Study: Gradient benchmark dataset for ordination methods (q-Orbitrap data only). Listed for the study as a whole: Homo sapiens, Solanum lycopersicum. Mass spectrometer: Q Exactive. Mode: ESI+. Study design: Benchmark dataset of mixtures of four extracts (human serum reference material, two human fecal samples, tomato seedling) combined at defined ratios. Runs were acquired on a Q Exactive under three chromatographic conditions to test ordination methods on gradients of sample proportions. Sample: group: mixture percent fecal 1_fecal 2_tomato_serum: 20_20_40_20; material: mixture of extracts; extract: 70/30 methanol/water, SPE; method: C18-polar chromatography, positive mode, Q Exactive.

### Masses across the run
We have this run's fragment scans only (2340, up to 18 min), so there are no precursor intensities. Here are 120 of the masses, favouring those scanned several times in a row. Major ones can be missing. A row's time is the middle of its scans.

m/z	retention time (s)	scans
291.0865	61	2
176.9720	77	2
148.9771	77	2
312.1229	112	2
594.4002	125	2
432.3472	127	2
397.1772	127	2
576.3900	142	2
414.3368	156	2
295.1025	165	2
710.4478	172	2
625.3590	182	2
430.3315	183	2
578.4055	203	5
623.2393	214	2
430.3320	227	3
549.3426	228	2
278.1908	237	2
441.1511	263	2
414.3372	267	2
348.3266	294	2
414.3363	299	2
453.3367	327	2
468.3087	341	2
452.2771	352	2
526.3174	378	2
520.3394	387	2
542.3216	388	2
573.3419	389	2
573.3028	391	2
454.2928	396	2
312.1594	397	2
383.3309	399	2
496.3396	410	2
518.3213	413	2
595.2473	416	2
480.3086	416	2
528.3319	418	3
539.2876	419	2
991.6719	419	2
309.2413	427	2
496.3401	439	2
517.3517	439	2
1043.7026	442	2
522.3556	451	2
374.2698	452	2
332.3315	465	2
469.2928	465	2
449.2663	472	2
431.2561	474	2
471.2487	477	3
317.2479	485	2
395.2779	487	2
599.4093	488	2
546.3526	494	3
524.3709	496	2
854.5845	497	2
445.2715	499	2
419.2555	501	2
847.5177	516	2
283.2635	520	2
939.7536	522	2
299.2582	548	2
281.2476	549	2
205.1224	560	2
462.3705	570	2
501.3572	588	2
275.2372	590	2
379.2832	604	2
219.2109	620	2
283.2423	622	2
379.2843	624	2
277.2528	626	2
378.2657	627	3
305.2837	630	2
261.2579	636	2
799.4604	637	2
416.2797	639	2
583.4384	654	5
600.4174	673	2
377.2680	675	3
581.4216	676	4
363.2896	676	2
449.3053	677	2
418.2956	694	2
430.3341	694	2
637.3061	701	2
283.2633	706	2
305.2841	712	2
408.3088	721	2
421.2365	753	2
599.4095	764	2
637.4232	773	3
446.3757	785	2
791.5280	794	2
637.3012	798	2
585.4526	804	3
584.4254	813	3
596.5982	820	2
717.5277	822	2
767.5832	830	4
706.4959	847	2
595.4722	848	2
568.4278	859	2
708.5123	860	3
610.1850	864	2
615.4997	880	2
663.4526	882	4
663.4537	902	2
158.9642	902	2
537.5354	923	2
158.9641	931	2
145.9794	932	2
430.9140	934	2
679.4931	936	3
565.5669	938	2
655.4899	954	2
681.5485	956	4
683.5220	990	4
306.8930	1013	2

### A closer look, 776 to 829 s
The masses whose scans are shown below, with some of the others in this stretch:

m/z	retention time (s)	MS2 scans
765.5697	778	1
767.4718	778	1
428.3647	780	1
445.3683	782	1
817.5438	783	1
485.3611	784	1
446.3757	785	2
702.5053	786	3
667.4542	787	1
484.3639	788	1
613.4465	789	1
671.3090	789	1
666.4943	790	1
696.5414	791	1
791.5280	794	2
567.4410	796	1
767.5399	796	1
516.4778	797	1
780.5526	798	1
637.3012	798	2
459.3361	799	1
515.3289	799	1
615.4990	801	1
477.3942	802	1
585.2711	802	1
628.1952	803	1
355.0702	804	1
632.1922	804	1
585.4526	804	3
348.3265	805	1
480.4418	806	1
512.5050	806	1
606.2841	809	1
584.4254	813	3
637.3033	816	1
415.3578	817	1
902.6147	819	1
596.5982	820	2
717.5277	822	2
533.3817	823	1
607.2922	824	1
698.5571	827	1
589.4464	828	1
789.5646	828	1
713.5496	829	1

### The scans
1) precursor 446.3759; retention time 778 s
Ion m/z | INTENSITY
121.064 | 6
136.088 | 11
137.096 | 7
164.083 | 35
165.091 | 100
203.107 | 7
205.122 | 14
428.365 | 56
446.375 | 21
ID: Losses from the precursor: H2O to 428.365. Low-mass fragments fit 165.091 C10H13O2+, 137.096 C9H13O+, 121.064 C8H9O+. Formula candidates: C25H53NO3P+, score 0.23; C27H48N3O2+, score 0.17. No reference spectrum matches.

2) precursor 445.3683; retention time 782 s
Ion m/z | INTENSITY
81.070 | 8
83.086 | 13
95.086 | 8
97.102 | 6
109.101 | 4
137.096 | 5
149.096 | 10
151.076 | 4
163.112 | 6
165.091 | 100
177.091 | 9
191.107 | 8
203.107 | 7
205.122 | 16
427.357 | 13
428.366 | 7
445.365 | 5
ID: Composition C29H49O3+; not identified further. Class: Prenol lipids.
Fragment ions:
- 81.070 = C6H9+
- 83.086 = C6H11+
- 95.086 = C7H11+
- 97.102 = C7H13+
- 109.101 = C8H13+
- 137.096 = C9H13O+
- 149.096 = C10H13O+
- 151.076 = C9H11O2+
- 163.112 = C11H15O+
- 165.091 = C10H13O2+
- 177.091 = C11H13O2+
- 191.107 = C12H15O2+
- 203.107 = C13H15O2+
- 205.122 = C13H17O2+
- 427.357 = C29H47O2+
- 445.365 = C29H49O3+ (precursor)

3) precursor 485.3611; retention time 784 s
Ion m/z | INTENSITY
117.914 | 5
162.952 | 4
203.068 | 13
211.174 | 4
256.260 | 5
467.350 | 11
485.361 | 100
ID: Tentative composition C29H50NaO4+. Another ion of the same compound would help confirm this.
Fragment ions:
- 203.068 = C10H12NaO3+
- 467.350 = C29H48NaO3+
- 485.361 = C29H50NaO4+ (precursor)

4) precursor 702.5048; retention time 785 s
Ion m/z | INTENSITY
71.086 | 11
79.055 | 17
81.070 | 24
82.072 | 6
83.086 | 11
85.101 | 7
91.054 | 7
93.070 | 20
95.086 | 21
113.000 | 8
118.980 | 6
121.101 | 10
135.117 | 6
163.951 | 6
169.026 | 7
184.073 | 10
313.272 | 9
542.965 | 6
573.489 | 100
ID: Tentatively CCC=CCC=CCC=CCCCCCCCC(=O)OC(COC(=O)CCCCCCCCCCCCCCC)COP(=O)(O)OC or a related isomer (C38H69O8P, [M+NH4]+). Class: Glycerophospholipids.
Fragment ions:
- 71.086 = C5H11+
- 79.055 = C6H7+
- 81.070 = C6H9+
- 83.086 = C6H11+
- 85.101 = C6H13+
- 91.054 = C7H7+
- 93.070 = C7H9+
- 95.086 = C7H11+
- 113.000 = CH6O4P+
- 169.026 = C4H10O5P+
- 184.073 = C5H15NO4P+
- 573.489 = C37H65O4+

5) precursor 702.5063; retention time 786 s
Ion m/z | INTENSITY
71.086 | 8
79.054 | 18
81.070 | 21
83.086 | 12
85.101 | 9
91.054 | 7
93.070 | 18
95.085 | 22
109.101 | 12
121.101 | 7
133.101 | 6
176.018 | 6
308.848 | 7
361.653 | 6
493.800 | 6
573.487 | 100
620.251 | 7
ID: Tentatively CCC=CCC=CCC=CCCCCCCCC(=O)OC(COC(=O)CCCCCCCCCCCCCCC)COP(=O)(O)OC or a related isomer (C38H69O8P, [M+NH4]+). Class: Glycerophospholipids.
Fragment ions:
- 71.086 = C5H11+
- 79.054 = C6H7+
- 81.070 = C6H9+
- 83.086 = C6H11+
- 85.101 = C6H13+
- 91.054 = C7H7+
- 93.070 = C7H9+
- 95.085 = C7H11+
- 109.101 = C8H13+
- 133.101 = C10H13+
- 573.487 = C37H65O4+

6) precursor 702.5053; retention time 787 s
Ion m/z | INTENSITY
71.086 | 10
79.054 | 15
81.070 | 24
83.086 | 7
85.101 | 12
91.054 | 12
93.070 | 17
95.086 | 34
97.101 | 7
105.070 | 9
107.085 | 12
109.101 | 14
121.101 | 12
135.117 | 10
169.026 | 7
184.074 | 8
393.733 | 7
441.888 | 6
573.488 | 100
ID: Tentatively CCC=CCC=CCC=CCCCCCCCC(=O)OC(COC(=O)CCCCCCCCCCCCCCC)COP(=O)(O)OC or a related isomer (C38H69O8P, [M+NH4]+). Class: Glycerophospholipids.
Fragment ions:
- 71.086 = C5H11+
- 79.054 = C6H7+
- 81.070 = C6H9+
- 83.086 = C6H11+
- 85.101 = C6H13+
- 91.054 = C7H7+
- 93.070 = C7H9+
- 95.086 = C7H11+
- 97.101 = C7H13+
- 105.070 = C8H9+
- 107.085 = C8H11+
- 109.101 = C8H13+
- 169.026 = C4H10O5P+
- 184.074 = C5H15NO4P+
- 573.488 = C37H65O4+

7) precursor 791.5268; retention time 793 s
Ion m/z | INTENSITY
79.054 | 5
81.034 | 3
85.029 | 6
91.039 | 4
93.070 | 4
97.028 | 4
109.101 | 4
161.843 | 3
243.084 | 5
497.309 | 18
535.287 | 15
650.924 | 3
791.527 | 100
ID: Low-mass fragments fit 109.101 C8H13+, 97.028 C5H5O2+, 93.070 C7H9+, 91.039 C3H7O3+, 85.029 C4H5O2+, 81.034 C5H5O+, 79.054 C6H7+. No formula scored well. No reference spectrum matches.

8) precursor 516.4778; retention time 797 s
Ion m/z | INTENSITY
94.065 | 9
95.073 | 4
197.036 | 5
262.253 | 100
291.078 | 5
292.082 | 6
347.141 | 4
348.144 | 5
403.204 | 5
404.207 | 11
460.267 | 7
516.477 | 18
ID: Ion C34H62NO2+, likely [M+H-H2O]+ of C34H63NO3; structure open.
Fragment ions:
- 94.065 = C6H8N+
- 262.253 = C18H32N+
- 516.477 = C34H62NO2+ (precursor)

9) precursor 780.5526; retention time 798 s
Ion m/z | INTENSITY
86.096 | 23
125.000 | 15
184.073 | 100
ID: phosphatidylcholine; PC 36:5; C44H78NO8P; [M+H]+.
Fragment ions:
- 86.096 = C5H12N+
- 125.000 = C2H6O4P+
- 184.073 = C5H15NO4P+

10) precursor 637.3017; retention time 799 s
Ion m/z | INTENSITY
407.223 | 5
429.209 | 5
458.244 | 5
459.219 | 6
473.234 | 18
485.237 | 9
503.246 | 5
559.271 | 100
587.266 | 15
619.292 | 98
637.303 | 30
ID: Ion C37H41N4O6+, likely [M+H]+ of C37H40N4O6; structure open. Class: Tetrapyrroles and derivatives.
Fragment ions:
- 458.244 = C28H32N3O3+
- 459.219 = C30H27N4O+
- 473.234 = C31H29N4O+
- 559.271 = C35H35N4O3+
- 587.266 = C36H35N4O4+
- 619.292 = C37H39N4O5+
- 637.303 = C37H41N4O6+ (precursor)

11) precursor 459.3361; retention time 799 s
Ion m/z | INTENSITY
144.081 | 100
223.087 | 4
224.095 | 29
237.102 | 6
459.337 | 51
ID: Low-mass fragments fit 144.081 C10H10N+. Formula candidates: C31H43N2O+, score 0.34. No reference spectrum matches.

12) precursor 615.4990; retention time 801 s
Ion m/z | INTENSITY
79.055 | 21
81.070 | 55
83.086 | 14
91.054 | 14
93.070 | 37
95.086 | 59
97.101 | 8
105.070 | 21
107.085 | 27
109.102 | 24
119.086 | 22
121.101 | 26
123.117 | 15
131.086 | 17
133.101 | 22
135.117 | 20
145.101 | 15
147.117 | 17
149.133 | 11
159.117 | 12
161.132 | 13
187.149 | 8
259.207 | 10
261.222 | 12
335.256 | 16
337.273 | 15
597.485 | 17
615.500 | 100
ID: Composition C39H67O5+; not identified further. Class: Glycerolipids.
Fragment ions:
- 79.055 = C6H7+
- 81.070 = C6H9+
- 83.086 = C6H11+
- 91.054 = C7H7+
- 93.070 = C7H9+
- 95.086 = C7H11+
- 97.101 = C7H13+
- 105.070 = C8H9+
- 107.085 = C8H11+
- 109.102 = C8H13+
- 119.086 = C9H11+
- 123.117 = C9H15+
- 131.086 = C10H11+
- 133.101 = C10H13+
- 145.101 = C11H13+
- 147.117 = C11H15+
- 149.133 = C11H17+
- 159.117 = C12H15+
- 161.132 = C12H17+
- 187.149 = C14H19+
- 261.222 = C18H29O+
- 337.273 = C21H37O3+
- 615.500 = C39H67O5+ (precursor)

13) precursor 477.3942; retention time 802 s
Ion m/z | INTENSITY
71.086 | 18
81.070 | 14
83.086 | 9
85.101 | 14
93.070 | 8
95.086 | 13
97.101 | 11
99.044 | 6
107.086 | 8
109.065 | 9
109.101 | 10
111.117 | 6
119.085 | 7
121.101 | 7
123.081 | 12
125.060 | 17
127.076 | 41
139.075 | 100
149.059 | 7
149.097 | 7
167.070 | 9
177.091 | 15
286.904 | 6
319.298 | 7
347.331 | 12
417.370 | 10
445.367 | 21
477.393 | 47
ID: Composition C30H53O4+; not identified further.
Fragment ions:
- 71.086 = C5H11+
- 81.070 = C6H9+
- 83.086 = C6H11+
- 85.101 = C6H13+
- 93.070 = C7H9+
- 95.086 = C7H11+
- 97.101 = C7H13+
- 99.044 = C5H7O2+
- 107.086 = C8H11+
- 109.065 = C7H9O+
- 109.101 = C8H13+
- 111.117 = C8H15+
- 119.085 = C9H11+
- 123.081 = C8H11O+
- 125.060 = C7H9O2+
- 127.076 = C7H11O2+
- 139.075 = C8H11O2+
- 149.059 = C9H9O2+
- 149.097 = C10H13O+
- 167.070 = C9H11O3+
- 177.091 = C11H13O2+
- 347.331 = C24H43O+
- 445.367 = C29H49O3+
- 477.393 = C30H53O4+ (precursor)

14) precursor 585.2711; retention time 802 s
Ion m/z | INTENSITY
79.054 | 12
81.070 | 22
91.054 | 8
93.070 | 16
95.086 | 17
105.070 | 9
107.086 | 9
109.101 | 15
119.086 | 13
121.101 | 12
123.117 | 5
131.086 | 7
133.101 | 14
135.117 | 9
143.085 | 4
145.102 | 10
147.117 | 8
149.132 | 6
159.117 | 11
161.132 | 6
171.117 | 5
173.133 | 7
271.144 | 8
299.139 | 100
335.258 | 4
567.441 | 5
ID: Low-mass fragments fit 173.133 C13H17+, 161.132 C12H17+, 159.117 C12H15+, 149.132 C11H17+, 147.117 C11H15+, 145.102 C11H13+, 133.101 C10H13+, 131.086 C10H11+, 123.117 C9H15+, 119.086 C9H11+, 109.101 C8H13+, 107.086 C8H11+, 105.070 C8H9+, 95.086 C7H11+, 93.070 C7H9+, 91.054 C7H7+, 81.070 C6H9+, 79.054 C6H7+. Formula candidates: C33H37N4O6+, score 0.18. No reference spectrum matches.

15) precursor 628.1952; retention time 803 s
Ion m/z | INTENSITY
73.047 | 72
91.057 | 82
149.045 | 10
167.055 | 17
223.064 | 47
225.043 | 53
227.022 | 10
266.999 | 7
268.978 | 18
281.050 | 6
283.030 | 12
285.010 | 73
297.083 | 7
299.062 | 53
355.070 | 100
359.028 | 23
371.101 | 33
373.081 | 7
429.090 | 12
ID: Likely siloxane background ion.

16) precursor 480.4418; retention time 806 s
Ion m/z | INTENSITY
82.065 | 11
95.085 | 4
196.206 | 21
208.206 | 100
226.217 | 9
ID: Ion C30H58NO3+, likely [M+H]+ of C30H57NO3; structure open. Class: Sphingolipids.
Fragment ions:
- 82.065 = C5H8N+
- 95.085 = C7H11+
- 196.206 = C13H26N+
- 208.206 = C14H26N+
- 226.217 = C14H28NO+

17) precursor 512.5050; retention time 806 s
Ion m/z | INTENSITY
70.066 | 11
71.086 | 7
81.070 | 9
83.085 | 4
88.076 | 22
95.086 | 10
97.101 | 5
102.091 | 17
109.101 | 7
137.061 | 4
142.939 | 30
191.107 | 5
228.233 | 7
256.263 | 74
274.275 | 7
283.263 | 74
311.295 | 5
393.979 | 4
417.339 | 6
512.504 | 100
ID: Composition C32H66NO3+; not identified further.
Fragment ions:
- 70.066 = C4H8N+
- 71.086 = C5H11+
- 81.070 = C6H9+
- 83.085 = C6H11+
- 88.076 = C4H10NO+
- 95.086 = C7H11+
- 97.101 = C7H13+
- 102.091 = C5H12NO+
- 109.101 = C8H13+
- 228.233 = C14H30NO+
- 256.263 = C16H34NO+
- 274.275 = C16H36NO2+
- 283.263 = C18H35O2+
- 311.295 = C20H39O2+
- 512.504 = C32H66NO3+ (precursor)

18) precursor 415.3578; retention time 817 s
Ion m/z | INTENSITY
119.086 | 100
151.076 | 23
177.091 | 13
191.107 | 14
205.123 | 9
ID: Composition C28H47O2+; not identified further.
Fragment ions:
- 119.086 = C9H11+
- 151.076 = C9H11O2+
- 177.091 = C11H13O2+
- 191.107 = C12H15O2+
- 205.123 = C13H17O2+

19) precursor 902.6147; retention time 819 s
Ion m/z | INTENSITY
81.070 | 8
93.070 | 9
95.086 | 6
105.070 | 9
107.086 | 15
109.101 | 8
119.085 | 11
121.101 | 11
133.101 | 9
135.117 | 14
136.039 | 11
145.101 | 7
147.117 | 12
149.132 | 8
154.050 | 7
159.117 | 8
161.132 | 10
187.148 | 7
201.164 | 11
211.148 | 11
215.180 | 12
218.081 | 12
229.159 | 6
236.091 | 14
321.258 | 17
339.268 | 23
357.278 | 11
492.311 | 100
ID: Tentative composition C55H84NO9+.
Fragment ions:
- 81.070 = C6H9+
- 93.070 = C7H9+
- 95.086 = C7H11+
- 105.070 = C8H9+
- 107.086 = C8H11+
- 109.101 = C8H13+
- 119.085 = C9H11+
- 133.101 = C10H13+
- 136.039 = C7H6NO2+
- 145.101 = C11H13+
- 147.117 = C11H15+
- 149.132 = C11H17+
- 154.050 = C7H8NO3+
- 159.117 = C12H15+
- 161.132 = C12H17+
- 187.148 = C14H19+
- 201.164 = C15H21+
- 211.148 = C16H19+
- 215.180 = C16H23+
- 218.081 = C12H12NO3+
- 229.159 = C16H21O+
- 236.091 = C12H14NO4+
- 321.258 = C24H33+
- 339.268 = C24H35O+
- 357.278 = C24H37O2+
- 492.311 = C31H42NO4+

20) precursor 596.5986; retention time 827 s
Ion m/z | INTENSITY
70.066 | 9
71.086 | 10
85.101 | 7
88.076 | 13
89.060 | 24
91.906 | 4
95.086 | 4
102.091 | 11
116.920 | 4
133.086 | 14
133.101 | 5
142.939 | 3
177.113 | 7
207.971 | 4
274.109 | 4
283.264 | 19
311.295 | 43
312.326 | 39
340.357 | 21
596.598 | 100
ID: Composition C38H78NO3+; not identified further. Class: Fatty Acyls.
Fragment ions:
- 71.086 = C5H11+
- 85.101 = C6H13+
- 95.086 = C7H11+
- 133.101 = C10H13+
- 283.264 = C18H35O2+
- 311.295 = C20H39O2+
- 312.326 = C20H42NO+
- 340.357 = C22H46NO+
- 596.598 = C38H78NO3+ (precursor)

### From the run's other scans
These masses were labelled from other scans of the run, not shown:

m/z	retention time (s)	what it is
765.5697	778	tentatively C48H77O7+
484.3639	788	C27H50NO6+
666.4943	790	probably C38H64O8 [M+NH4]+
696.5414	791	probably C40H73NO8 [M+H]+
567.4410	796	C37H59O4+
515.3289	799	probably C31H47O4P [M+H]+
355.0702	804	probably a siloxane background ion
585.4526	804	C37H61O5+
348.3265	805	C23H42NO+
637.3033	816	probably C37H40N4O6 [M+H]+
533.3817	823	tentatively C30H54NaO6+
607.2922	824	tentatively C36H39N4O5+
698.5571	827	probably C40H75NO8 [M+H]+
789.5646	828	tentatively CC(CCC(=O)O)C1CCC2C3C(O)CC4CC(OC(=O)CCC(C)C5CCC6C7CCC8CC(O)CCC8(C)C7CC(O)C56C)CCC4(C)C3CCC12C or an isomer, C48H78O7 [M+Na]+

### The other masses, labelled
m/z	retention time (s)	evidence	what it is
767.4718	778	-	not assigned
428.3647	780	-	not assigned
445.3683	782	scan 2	C29H49O3+
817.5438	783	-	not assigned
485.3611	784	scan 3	tentatively C29H50NaO4+
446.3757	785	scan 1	not assigned
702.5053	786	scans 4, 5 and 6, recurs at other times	tentatively CCC=CCC=CCC=CCCCCCCCC(=O)OC(COC(=O)CCCCCCCCCCCCCCC)COP(=O)(O)OC or an isomer, C38H69O8P [M+NH4]+ (perhaps background, or a peak's tail)
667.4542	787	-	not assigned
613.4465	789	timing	probably [M+H-2H2O]+ of the molecule that gives 666.4943 (C38H64O8)
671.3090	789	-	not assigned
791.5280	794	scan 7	not assigned
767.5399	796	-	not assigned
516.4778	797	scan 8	probably C34H63NO3 [M+H-H2O]+
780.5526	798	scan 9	PC 36:5, C44H78NO8P [M+H]+
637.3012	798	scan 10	probably C37H40N4O6 [M+H]+
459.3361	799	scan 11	not assigned
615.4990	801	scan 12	C39H67O5+
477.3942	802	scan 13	C30H53O4+
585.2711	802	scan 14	not assigned
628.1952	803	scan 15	probably a siloxane background ion
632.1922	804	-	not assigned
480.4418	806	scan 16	probably C30H57NO3 [M+H]+
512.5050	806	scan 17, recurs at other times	C32H66NO3+ (perhaps background, or a peak's tail)
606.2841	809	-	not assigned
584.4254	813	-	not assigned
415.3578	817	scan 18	C28H47O2+
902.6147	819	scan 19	tentatively C55H84NO9+
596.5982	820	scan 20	C38H78NO3+
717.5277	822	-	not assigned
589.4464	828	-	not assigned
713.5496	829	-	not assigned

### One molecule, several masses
- At 790 s, 2 masses probably come from one molecule, C38H64O8: 666.4943 [M+NH4]+ and 613.4465 [M+H-2H2O]+.